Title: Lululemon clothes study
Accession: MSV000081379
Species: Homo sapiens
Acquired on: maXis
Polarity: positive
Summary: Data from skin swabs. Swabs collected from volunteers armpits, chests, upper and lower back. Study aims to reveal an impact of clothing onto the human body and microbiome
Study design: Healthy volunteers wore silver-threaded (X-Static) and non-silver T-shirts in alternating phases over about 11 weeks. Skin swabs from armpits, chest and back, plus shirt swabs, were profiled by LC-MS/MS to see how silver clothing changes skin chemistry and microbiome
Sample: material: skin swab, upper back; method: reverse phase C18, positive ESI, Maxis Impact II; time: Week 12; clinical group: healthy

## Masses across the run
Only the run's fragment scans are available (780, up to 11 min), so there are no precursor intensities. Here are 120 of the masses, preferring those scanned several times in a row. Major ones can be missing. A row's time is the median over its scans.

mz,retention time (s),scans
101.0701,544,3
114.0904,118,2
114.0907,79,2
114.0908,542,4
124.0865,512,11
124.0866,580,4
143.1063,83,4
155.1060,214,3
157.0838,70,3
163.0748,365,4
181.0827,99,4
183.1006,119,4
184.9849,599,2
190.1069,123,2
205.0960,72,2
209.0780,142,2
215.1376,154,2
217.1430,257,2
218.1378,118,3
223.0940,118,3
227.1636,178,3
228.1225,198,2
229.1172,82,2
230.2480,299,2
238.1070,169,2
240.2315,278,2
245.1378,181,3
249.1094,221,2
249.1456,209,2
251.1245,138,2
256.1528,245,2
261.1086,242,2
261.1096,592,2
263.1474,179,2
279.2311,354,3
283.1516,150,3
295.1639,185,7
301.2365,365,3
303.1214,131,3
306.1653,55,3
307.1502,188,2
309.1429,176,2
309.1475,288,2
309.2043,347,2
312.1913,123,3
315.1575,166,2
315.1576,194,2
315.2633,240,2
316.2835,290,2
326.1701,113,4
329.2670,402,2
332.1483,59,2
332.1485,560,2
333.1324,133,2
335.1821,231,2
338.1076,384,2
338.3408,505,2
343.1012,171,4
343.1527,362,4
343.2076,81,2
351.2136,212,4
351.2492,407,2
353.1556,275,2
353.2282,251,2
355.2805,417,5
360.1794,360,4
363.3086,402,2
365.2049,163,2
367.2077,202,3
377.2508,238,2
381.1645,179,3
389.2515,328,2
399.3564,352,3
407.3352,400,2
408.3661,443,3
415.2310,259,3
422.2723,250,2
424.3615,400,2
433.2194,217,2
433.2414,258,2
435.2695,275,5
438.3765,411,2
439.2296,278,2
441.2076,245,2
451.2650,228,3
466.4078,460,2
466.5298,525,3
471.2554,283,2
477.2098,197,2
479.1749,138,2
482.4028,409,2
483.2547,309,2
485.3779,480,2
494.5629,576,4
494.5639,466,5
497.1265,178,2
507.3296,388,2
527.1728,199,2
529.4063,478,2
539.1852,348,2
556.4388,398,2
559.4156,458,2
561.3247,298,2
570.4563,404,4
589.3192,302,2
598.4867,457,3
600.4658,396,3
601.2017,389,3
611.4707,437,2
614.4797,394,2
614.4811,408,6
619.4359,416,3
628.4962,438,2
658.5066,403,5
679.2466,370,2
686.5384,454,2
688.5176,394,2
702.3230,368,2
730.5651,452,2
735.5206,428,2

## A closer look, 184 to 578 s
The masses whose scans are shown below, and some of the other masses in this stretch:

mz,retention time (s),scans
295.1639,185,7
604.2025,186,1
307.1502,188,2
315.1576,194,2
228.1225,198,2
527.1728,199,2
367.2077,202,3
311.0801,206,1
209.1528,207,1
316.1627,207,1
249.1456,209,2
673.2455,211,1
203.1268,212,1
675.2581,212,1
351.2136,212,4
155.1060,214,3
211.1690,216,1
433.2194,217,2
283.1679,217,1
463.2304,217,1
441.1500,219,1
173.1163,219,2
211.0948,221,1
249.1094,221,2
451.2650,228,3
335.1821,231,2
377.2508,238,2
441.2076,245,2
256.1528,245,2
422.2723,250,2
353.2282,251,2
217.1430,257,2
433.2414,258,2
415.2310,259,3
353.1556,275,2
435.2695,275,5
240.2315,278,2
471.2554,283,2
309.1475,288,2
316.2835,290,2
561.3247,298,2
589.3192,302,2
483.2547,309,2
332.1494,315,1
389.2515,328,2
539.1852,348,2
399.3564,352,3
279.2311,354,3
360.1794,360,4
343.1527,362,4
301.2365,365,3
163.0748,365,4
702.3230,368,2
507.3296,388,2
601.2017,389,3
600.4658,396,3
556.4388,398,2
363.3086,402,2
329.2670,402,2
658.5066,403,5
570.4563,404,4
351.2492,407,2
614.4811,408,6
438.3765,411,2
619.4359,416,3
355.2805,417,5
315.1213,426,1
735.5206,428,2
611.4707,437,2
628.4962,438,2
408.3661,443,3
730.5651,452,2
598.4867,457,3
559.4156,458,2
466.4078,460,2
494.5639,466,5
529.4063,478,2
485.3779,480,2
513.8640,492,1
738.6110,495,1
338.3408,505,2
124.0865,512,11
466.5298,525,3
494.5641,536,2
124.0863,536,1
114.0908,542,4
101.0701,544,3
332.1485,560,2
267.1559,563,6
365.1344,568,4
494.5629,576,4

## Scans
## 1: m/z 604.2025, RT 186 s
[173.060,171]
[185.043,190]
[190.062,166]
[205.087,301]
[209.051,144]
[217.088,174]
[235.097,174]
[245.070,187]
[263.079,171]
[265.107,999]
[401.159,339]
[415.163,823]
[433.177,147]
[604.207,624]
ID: Formula candidates: C29H34NO13+ 0.30.

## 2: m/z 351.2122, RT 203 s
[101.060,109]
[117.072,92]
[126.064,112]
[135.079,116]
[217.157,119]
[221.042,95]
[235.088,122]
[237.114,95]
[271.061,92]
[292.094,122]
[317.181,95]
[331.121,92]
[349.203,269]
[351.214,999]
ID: Tentative composition C20H31O5+. A better scan would help confirm this.

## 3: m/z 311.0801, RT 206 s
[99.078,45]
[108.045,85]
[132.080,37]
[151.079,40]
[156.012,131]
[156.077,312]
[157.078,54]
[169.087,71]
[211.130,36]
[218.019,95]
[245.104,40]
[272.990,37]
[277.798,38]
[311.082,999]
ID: Tentatively Sulfadimethoxine, COc1cc(NS(=O)(=O)c2ccc(N)cc2)nc(OC)n1 (C12H14N4O4S, [M+H]+). Estimated probability 0.59. Likely class: Benzene and substituted derivatives.
Candidates for C12H14N4O4S [M+H]+, with the chance of each: Sulfadimethoxine, COc1cc(NS(=O)(=O)c2ccc(N)cc2)nc(OC)n1, p=59%; sulphamoprine, COc1cc(OC)nc(NS(=O)(=O)c2ccc(N)cc2)n1, p=22%; Sulfadoxine, COc1ncnc(NS(=O)(=O)c2ccc(N)cc2)c1OC, p=13%; not listed, p=6%

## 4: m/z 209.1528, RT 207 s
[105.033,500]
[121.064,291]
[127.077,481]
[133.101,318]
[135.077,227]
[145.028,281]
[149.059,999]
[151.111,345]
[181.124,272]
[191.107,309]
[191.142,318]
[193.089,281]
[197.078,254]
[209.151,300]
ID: Losses from the precursor: H2O to 191.142. Tentative composition C13H21O2+. Estimated probability 0.79.
Candidates for C13H20O2 [M+H]+, with the chance of each: CC(=O)C=CC12OC1(C)CCCC2(C)C, p=38%; hydroxy-beta-ionone, CC(=O)C=CC1=C(C)CC(O)CC1(C)C, p=3%; not listed, p=59%

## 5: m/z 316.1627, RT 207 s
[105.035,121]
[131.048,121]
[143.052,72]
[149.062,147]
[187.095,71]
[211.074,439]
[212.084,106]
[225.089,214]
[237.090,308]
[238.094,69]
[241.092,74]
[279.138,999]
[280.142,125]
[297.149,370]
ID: Likely calcium adduct ion: CaC14H30NO2S+. Estimated probability 0.63.

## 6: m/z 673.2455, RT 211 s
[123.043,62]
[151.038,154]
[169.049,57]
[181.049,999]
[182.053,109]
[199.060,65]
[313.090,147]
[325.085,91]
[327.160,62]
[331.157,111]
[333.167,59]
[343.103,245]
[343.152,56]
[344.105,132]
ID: C34H41O14+; most likely C34H40O14 as [M+H]+. No structure assigned. Estimated probability 0.87.

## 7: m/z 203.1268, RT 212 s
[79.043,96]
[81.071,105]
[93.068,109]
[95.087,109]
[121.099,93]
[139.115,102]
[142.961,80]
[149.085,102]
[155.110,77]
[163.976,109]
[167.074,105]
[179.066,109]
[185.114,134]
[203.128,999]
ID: Composition C10H19O4+; not identified further. A better scan would help confirm this.

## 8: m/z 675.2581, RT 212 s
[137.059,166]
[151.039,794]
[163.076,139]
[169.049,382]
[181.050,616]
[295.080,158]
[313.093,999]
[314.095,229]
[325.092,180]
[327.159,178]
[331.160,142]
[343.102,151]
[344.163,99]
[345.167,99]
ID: Tentatively COc1cc(CC(CO)C(CO)Cc2ccc(OC3OC(COC(=O)c4ccc(O)c(OC)c4)C(O)C(O)C3O)c(OC)c2)ccc1O or a related isomer (C34H42O14, [M+H]+). Estimated probability 0.55. Likely class: Lignan glycosides.

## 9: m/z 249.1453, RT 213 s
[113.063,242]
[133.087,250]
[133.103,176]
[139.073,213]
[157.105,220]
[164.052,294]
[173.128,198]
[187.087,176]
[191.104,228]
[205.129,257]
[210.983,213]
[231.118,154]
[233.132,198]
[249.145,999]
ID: Composition C13H22NaO3+; not identified further. This ion alone may not settle the call.

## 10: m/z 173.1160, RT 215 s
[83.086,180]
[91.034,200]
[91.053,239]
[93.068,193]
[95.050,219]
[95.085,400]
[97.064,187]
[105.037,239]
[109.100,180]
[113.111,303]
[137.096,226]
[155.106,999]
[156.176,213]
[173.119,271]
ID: Losses from the precursor: H2O to 155.106, 2 H2O to 137.096, CH2O2 + H2O to 109.100. C9H17O3+; most likely C9H16O3 as [M+H]+. No structure assigned. Estimated probability 0.72.
Candidates for C9H16O3 [M+H]+, with the chance of each: 4-hydroxy-4-methyl-6-propan-2-yloxan-2-one, CC(C)C1CC(C)(O)CC(=O)O1, p=4%; 4-hydroxy-5-pentyloxolan-2-one, CCCCCC1OC(=O)CC1O, p=3%; 6-[(2R)-1-hydroxypropan-2-yl]-5-methyloxan-2-one, CC(CO)C1OC(=O)CCC1C, p=3%; not listed, p=90%

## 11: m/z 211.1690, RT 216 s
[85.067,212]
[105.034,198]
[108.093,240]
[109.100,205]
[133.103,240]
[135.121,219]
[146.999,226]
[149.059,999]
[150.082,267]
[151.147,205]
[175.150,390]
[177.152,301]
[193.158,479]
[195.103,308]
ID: Losses from the precursor: H2O to 193.158, 2 H2O to 175.150, C2H4O2 to 151.147.

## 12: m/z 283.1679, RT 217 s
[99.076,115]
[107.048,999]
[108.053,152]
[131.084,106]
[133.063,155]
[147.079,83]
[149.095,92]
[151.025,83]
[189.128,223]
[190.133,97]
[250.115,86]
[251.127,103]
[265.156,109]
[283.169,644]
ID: Losses from the precursor: H2O to 265.156. C19H23O2+; most likely C19H22O2 as [M+H]+. No structure assigned. Estimated probability 0.73.

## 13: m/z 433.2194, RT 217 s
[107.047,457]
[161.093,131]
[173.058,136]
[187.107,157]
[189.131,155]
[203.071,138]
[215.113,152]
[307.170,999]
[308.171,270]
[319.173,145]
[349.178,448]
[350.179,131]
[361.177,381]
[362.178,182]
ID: Tentative composition C24H33O7+. A better scan would help confirm this. Estimated probability 0.68.
Candidates for C24H32O7 [M+H]+, with the chance of each: CCOC(=O)OC1(C(=O)CO)CCC2C3CCC4=CC(=O)C=CC4(C)C3C(O)CC21C, p=21%; CCOC(=O)OC1(C(=O)OC)CCC2C3CCC4=CC(=O)C=CC4(C)C3C(O)CC21C, p=4%; CCOC(=O)OCC(=O)C1(O)CCC2C3CCC4=CC(=O)C=CC4(C)C3C(O)CC21C, p=4%; COCC(=O)OCC(=O)C1(O)CCC2C3CCC4=CC(=O)C=CC4(C)C3C(O)CC21C, p=3%; not listed, p=68%

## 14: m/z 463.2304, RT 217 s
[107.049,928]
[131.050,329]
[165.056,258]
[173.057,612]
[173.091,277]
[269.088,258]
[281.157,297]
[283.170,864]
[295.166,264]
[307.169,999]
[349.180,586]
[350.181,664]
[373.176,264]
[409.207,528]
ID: Losses from the precursor: C6H12O6 to 283.170. Tentative composition C25H35O8+. A better scan would help confirm this. Estimated probability 0.81.

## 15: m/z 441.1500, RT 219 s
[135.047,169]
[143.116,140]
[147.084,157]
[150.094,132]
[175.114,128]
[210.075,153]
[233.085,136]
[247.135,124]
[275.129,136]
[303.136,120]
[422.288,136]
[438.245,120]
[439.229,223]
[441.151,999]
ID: Tentative composition C22H26NaO8+. This ion alone may not settle the call.

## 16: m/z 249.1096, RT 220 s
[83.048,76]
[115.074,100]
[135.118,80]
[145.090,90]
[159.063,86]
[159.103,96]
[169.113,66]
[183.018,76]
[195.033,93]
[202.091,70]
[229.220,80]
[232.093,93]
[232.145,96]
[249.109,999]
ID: Composition C12H18NaO4+; not identified further. This ion alone may not settle the call.

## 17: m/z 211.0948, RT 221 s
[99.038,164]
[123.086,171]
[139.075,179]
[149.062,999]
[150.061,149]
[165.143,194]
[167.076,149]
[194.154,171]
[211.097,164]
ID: Tentative composition C11H15O4+. A better scan would help confirm this. Much of the strong signal is not assigned to this ion.

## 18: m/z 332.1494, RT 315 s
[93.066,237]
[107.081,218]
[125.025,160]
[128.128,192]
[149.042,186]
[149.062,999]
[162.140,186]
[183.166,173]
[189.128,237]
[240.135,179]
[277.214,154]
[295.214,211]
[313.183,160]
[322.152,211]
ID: Tentative composition C18H22NO5+. A better scan would help confirm this. Much of the strong signal is not assigned to this ion.

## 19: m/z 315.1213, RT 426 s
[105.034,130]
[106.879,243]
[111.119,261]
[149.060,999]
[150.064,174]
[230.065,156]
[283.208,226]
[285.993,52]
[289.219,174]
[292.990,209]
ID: Tentatively Diethylene glycol dibenzoate, O=C(OCCOCCOC(=O)c1ccccc1)c1ccccc1 (C18H18O5, [M+H]+).

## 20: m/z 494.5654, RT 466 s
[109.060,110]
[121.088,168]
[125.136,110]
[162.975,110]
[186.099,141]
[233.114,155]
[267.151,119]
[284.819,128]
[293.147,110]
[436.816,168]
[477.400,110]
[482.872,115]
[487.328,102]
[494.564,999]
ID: Tentative composition C34H72N+. A better scan would help confirm this. Much of the strong signal is not assigned to this ion.

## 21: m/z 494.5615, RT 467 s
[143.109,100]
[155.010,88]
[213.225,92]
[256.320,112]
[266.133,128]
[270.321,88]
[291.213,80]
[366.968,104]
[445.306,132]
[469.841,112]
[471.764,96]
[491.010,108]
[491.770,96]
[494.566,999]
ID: Tentative composition C34H72N+. A better scan would help confirm this.

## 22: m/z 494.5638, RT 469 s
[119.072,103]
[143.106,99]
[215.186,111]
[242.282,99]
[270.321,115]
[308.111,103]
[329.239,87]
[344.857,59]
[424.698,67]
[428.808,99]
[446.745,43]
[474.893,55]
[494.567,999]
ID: Tentative composition C34H72N+. A better scan would help confirm this.

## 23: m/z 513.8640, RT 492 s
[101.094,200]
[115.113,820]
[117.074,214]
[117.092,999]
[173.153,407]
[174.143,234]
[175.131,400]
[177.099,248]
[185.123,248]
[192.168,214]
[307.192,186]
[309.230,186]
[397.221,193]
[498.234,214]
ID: By mass alone: 115.113 C7H15O+.

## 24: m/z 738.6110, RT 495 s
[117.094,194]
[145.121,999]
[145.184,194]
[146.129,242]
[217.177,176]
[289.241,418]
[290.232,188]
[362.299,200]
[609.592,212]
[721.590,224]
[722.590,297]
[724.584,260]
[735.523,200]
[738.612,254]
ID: Losses from the precursor: NH3 to 721.590. By mass alone: 146.129 C6H16N3O+.

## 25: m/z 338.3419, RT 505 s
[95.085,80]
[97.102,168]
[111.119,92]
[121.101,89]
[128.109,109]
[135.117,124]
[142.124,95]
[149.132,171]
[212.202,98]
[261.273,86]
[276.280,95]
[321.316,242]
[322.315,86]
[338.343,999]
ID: Losses from the precursor: NH3 to 321.316. A weak lead: FA 22:1 amide, C22H43NO, [M+H]+. Estimated probability 0.55.

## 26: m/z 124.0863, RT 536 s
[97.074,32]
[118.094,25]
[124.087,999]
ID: Composition C6H10N3+; not identified further. A better scan would help confirm this.

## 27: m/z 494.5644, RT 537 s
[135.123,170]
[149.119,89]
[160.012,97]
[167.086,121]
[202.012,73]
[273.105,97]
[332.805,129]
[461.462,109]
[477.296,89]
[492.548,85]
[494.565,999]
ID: Tentative composition C34H72N+. A better scan would help confirm this.

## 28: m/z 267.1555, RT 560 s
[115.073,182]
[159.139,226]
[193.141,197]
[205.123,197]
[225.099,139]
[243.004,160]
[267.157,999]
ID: Tentative composition C15H23O4+. A better scan would help confirm this.

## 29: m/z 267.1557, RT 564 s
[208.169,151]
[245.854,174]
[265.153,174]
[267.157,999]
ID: Tentative composition C15H23O4+. A better scan would help confirm this.

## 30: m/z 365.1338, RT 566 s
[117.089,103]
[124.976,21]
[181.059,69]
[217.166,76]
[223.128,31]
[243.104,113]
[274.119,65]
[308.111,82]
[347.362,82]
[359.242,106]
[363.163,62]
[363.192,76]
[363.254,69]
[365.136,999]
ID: Tentative composition C20H22NaO5+. This ion alone may not settle the call.

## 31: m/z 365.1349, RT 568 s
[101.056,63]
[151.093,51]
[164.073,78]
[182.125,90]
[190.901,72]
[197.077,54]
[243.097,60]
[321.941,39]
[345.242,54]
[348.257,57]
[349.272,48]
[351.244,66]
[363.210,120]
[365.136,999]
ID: Tentative composition C20H22NaO5+. This ion alone may not settle the call.

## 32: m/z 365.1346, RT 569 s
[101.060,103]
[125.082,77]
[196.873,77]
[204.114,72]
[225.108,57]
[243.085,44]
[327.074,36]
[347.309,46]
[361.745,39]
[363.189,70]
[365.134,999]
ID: Tentative composition C20H22NaO5+. This ion alone may not settle the call.

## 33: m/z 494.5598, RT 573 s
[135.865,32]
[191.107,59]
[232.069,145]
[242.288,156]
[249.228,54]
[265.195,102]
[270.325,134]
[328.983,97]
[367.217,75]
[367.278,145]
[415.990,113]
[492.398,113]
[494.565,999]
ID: Tentative composition C34H72N+. A better scan would help confirm this.

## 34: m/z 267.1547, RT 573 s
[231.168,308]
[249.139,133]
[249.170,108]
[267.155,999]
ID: Tentative composition C13H24NaO4+. A better scan would help confirm this.

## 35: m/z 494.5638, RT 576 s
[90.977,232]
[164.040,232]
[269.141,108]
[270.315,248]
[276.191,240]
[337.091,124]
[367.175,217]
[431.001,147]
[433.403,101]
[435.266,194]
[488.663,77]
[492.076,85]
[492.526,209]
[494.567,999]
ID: Tentative composition C34H72N+. A better scan would help confirm this. Much of the strong signal is not assigned to this ion.

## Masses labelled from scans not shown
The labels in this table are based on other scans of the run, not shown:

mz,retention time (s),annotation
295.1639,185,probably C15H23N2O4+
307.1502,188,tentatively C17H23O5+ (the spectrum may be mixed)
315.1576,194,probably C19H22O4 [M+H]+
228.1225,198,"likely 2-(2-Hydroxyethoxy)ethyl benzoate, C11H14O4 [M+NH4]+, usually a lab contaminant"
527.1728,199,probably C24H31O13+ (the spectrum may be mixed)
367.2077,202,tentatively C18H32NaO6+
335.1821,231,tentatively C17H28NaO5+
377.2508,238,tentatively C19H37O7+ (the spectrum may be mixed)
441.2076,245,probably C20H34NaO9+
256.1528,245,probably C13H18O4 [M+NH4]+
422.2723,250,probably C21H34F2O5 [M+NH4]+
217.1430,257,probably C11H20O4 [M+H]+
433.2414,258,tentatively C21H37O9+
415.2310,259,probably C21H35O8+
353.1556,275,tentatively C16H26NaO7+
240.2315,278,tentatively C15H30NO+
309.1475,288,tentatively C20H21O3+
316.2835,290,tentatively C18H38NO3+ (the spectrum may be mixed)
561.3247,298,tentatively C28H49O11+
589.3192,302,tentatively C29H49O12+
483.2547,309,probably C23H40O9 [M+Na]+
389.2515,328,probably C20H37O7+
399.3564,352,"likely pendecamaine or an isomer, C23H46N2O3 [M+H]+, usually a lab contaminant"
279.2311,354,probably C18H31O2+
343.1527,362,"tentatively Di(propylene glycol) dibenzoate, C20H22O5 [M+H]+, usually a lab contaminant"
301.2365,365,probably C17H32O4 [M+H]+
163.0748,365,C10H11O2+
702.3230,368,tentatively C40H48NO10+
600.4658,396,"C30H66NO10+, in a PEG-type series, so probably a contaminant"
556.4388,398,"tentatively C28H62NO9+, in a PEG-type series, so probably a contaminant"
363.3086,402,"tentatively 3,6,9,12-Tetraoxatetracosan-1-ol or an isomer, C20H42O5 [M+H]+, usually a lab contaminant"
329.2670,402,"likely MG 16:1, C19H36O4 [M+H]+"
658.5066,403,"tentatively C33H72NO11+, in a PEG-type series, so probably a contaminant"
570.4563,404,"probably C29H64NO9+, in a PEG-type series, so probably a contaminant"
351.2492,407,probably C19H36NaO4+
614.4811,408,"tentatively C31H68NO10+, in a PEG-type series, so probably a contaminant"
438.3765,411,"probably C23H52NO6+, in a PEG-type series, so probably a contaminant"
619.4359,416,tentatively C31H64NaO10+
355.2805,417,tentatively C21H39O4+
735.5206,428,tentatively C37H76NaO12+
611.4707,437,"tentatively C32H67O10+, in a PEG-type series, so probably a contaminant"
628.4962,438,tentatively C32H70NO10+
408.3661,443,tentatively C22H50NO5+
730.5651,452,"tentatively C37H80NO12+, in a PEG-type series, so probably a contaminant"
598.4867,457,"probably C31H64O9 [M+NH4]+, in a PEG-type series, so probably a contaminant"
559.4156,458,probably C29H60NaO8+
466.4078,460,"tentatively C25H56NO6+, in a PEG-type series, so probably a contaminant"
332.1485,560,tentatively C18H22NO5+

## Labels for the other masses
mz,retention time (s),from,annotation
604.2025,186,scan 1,not assigned
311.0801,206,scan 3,"tentatively Sulfadimethoxine, C12H14N4O4S [M+H]+, often an added standard"
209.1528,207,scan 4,tentatively C13H21O2+
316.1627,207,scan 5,probably a calcium adduct ion
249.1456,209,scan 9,probably C13H22NaO3+
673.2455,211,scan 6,probably C34H40O14 [M+H]+
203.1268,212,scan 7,probably C10H19O4+
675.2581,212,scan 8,"tentatively COc1cc(CC(CO)C(CO)Cc2ccc(OC3OC(COC(=O)c4ccc(O)c(OC)c4)C(O)C(O)C3O)c(OC)c2)ccc1O or an isomer, C34H42O14 [M+H]+"
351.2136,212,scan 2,tentatively C20H31O5+
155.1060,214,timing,probably [M+H-H2O]+ of the molecule that gives 173.1163 (C9H16O3)
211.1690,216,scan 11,not assigned
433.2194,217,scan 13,tentatively C24H33O7+
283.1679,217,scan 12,probably C19H22O2 [M+H]+
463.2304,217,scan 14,tentatively C25H35O8+
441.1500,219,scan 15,tentatively C22H26NaO8+
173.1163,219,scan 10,probably C9H16O3 [M+H]+
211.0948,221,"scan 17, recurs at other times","tentatively C11H15O4+ (the spectrum may be mixed) (perhaps background, or a peak's tail)"
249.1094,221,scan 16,probably C12H18NaO4+
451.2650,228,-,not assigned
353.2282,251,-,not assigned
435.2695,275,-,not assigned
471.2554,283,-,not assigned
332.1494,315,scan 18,tentatively C18H22NO5+ (the spectrum may be mixed)
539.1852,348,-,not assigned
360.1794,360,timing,"probably [M+NH4]+ of the molecule that gives 343.1527 (tentatively Di(propylene glycol) dibenzoate), usually a lab contaminant"
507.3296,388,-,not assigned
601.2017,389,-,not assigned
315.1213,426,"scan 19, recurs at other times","tentatively Diethylene glycol dibenzoate, C18H18O5 [M+H]+, usually a lab contaminant (perhaps background, or a peak's tail)"
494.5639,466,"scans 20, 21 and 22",tentatively C34H72N+ (the spectrum may be mixed)
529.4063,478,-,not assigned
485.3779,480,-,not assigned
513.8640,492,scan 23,not assigned
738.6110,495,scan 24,not assigned
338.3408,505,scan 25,"tentatively FA 22:1 amide, C22H43NO [M+H]+, usually a lab contaminant"
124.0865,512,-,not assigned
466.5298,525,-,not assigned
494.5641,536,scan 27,tentatively C34H72N+
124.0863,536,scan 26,probably C6H10N3+
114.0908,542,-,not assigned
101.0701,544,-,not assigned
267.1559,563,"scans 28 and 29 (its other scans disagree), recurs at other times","tentatively C15H23O4+ (perhaps background, or a peak's tail)"
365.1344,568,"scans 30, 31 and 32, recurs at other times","tentatively C20H22NaO5+ (perhaps background, or a peak's tail)"
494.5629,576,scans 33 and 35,tentatively C34H72N+

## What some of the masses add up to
- At 219 s, 2 masses probably come from one molecule, C9H16O3: 173.1163 [M+H]+ and 155.1060 [M+H-H2O]+.
- At 362 s, 2 masses probably come from one molecule, tentatively Di(propylene glycol) dibenzoate (C20H22O5), usually a lab contaminant: 343.1527 [M+H]+ and 360.1794 [M+NH4]+.